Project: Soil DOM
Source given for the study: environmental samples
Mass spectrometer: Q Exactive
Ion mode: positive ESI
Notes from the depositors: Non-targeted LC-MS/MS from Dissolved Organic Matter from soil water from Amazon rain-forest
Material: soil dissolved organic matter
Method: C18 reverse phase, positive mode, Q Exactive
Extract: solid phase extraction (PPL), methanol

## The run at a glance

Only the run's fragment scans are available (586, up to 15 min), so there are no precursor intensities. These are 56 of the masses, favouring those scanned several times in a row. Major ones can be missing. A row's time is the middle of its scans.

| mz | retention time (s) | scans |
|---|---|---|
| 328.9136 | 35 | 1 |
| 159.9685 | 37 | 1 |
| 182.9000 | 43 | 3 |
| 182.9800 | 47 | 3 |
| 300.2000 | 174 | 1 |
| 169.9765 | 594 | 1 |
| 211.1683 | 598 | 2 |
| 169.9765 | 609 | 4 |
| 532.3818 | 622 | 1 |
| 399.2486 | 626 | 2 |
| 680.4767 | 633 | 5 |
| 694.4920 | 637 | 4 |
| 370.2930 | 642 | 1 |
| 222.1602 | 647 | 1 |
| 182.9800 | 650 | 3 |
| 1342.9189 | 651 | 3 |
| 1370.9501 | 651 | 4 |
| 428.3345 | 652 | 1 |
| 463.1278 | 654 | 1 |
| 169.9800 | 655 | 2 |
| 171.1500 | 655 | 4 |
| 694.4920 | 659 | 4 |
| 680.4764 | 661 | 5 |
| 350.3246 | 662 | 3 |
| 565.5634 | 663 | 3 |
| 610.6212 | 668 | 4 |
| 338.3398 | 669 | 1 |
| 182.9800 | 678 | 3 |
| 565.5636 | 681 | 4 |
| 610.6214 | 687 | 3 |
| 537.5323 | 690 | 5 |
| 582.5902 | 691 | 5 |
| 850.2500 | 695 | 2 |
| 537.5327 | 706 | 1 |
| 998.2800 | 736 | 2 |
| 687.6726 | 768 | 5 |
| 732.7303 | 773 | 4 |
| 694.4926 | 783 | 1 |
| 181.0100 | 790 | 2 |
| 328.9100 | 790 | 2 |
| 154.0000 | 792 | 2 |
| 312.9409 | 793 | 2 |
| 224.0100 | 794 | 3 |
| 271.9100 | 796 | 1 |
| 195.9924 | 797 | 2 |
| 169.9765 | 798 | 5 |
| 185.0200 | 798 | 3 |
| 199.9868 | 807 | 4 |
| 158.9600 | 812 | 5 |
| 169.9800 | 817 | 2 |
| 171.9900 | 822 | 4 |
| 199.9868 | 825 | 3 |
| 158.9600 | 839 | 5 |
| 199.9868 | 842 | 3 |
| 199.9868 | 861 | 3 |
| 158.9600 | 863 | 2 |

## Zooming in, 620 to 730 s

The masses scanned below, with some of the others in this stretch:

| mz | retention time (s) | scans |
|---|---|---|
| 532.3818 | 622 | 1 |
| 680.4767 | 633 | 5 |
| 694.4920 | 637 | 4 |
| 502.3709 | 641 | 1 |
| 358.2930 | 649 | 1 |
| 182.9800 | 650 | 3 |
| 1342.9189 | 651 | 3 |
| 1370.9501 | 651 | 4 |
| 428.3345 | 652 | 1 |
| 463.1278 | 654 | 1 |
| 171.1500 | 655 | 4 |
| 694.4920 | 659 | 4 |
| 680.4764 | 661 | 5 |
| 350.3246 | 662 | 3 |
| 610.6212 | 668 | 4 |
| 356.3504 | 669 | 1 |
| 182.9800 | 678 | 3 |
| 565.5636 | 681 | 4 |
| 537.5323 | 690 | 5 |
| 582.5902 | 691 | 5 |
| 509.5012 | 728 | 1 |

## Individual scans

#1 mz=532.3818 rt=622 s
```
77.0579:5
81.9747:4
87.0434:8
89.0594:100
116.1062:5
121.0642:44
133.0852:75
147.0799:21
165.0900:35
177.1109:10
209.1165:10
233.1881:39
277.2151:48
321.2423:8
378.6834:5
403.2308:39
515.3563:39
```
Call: The ion is C28H54NO8+. Confidence 1.00. Class: Benzene and substituted derivatives.
Annotated peaks: 87.0434 C4H7O2+ | 121.0642 C8H9O+ | 147.0799 C10H11O+ | 165.0900 C10H13O2+ | 209.1165 C12H17O3+ | 233.1881 C16H25O+ | 277.2151 C18H29O2+ | 403.2308 C20H35O8+ | 515.3563 C28H51O8+ (NH3 lost)

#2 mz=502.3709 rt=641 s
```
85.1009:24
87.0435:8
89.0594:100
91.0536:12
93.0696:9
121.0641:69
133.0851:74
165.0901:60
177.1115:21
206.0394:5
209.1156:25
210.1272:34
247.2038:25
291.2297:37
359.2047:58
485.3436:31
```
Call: The ion is C27H52NO7+. Confidence 1.00. Class: Benzene and substituted derivatives.
Annotated peaks: 85.1009 C6H13+ | 87.0435 C4H7O2+ | 91.0536 C7H7+ | 93.0696 C7H9+ | 121.0641 C8H9O+ | 165.0901 C10H13O2+ | 209.1156 C12H17O3+ | 210.1272 C15H16N+ | 247.2038 C17H27O+ | 359.2047 C18H31O7+ | 485.3436 C27H49O7+ (NH3 lost)

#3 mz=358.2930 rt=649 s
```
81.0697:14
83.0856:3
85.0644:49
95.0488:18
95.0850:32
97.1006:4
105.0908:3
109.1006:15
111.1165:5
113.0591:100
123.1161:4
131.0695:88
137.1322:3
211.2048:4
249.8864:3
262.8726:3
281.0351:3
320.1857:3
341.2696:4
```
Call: The ion is C20H40NO4+. Confidence 1.00.
Annotated peaks: 81.0697 C6H9+ | 85.0644 C5H9O+ | 95.0488 C6H7O+ | 95.0850 C7H11+ | 97.1006 C7H13+ | 109.1006 C8H13+ | 111.1165 C8H15+ | 113.0591 C6H9O2+ | 123.1161 C9H15+ | 131.0695 C6H11O3+ | 211.2048 C14H27O+

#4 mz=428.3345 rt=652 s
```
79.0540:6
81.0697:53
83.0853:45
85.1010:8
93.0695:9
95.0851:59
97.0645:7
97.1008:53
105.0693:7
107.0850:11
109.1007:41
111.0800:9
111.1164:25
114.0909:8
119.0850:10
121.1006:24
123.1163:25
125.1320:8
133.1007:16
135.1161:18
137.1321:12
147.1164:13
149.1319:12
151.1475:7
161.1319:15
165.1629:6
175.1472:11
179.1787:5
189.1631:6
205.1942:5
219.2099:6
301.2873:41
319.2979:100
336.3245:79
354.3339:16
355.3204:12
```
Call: The ion is C24H46NO5+. Confidence 0.96.
Annotated peaks: 79.0540 C6H7+ | 81.0697 C6H9+ | 83.0853 C6H11+ | 85.1010 C6H13+ | 93.0695 C7H9+ | 95.0851 C7H11+ | 97.0645 C6H9O+ | 97.1008 C7H13+ | 105.0693 C8H9+ | 107.0850 C8H11+ | 109.1007 C8H13+ | 111.0800 C7H11O+ | 111.1164 C8H15+ | 114.0909 C6H12NO+ | 119.0850 C9H11+ | 121.1006 C9H13+ | 123.1163 C9H15+ | 125.1320 C9H17+ | 133.1007 C10H13+ | 135.1161 C10H15+ | 137.1321 C10H17+ | 147.1164 C11H15+ | 149.1319 C11H17+ | 151.1475 C11H19+ | 161.1319 C12H17+ | 165.1629 C12H21+ | 175.1472 C13H19+ | 179.1787 C13H23+ | 189.1631 C14H21+ | 205.1942 C15H25+ | 219.2099 C16H27+ | 301.2873 C22H37+ | 319.2979 C22H39O+ | 336.3245 C22H42NO+ (C2H4O4 lost) | 354.3339 C22H44NO2+ (C2H2O3 lost) | 355.3204 C22H43O3+ (C2H3NO2 lost)

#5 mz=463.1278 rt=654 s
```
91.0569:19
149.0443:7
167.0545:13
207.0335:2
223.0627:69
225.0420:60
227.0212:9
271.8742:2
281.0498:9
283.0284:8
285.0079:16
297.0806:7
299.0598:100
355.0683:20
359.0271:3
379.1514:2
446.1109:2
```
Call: Reads as siloxane background ion. Confidence 0.92.

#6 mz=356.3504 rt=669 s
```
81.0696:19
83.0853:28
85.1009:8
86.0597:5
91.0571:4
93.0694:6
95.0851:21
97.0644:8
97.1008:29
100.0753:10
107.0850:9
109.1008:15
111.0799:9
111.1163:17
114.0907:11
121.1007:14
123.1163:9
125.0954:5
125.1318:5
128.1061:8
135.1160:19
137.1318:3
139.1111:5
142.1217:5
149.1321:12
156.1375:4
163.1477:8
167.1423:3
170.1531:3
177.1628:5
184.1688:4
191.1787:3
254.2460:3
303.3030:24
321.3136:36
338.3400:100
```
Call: The ion is C22H46NO2+. Confidence 1.00. Class: Fatty Acyls.
Annotated peaks: 81.0696 C6H9+ | 83.0853 C6H11+ | 85.1009 C6H13+ | 86.0597 C4H8NO+ | 93.0694 C7H9+ | 95.0851 C7H11+ | 97.0644 C6H9O+ | 97.1008 C7H13+ | 100.0753 C5H10NO+ | 107.0850 C8H11+ | 109.1008 C8H13+ | 111.0799 C7H11O+ | 111.1163 C8H15+ | 114.0907 C6H12NO+ | 121.1007 C9H13+ | 123.1163 C9H15+ | 125.0954 C8H13O+ | 125.1318 C9H17+ | 128.1061 C7H14NO+ | 135.1160 C10H15+ | 139.1111 C9H15O+ | 142.1217 C8H16NO+ | 149.1321 C11H17+ | 156.1375 C9H18NO+ | 163.1477 C12H19+ | 177.1628 C13H21+ | 303.3030 C22H39+ (2 H2O + NH3 lost) | 321.3136 C22H41O+ (H2O + NH3 lost) | 338.3400 C22H44NO+ (H2O lost)

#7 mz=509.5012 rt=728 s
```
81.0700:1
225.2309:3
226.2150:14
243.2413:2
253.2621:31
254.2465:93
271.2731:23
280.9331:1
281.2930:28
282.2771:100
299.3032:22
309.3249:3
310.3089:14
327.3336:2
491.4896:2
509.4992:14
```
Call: Ion C32H65N2O2+, likely [M+H]+ of C32H64N2O2; structure open. Confidence 0.94. Class: Fatty Acyls.
Possible structures for C32H64N2O2 [M+H]+ (probability): N-[2-(tetradecanoylamino)ethyl]hexadecanamide, CCCCCCCCCCCCCCCC(=O)NCCNC(=O)CCCCCCCCCCCCC, p=50% | not listed, p=50%
Annotated peaks: 226.2150 C14H28NO+ | 253.2621 C16H33N2+ | 254.2465 C16H32NO+ | 271.2731 C16H35N2O+ | 281.2930 C18H37N2+ | 282.2771 C18H36NO+ | 310.3089 C20H40NO+ | 509.4992 C32H65N2O2+ precursor

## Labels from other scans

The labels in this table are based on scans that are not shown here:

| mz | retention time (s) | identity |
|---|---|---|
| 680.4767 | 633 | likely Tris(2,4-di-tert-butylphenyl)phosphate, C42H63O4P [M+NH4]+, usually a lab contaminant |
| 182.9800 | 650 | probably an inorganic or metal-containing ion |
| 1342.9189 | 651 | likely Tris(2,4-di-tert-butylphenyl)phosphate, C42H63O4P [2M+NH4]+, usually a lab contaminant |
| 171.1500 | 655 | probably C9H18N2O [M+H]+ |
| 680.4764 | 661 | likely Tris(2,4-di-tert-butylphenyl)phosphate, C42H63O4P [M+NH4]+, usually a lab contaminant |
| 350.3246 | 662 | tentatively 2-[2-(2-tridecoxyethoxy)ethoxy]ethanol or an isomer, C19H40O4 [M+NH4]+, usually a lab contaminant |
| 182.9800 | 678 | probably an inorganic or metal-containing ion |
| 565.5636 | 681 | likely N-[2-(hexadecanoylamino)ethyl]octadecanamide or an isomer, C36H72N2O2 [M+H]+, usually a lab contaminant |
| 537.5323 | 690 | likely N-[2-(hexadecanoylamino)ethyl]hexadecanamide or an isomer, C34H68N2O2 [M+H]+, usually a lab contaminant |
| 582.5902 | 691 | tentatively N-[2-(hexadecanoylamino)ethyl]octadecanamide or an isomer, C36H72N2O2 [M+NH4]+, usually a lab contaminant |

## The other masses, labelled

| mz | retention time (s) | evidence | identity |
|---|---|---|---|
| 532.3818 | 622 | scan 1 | C28H54NO8+ |
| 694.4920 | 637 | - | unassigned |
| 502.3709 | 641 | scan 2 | C27H52NO7+, in a PEG-type series, so probably a contaminant |
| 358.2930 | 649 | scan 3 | C20H40NO4+ |
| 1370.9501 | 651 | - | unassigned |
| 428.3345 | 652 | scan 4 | C24H46NO5+ |
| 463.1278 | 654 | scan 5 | probably a siloxane background ion |
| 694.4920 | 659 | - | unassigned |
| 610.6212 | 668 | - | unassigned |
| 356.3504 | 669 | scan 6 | C22H46NO2+ |
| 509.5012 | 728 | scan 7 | probably C32H64N2O2 [M+H]+ |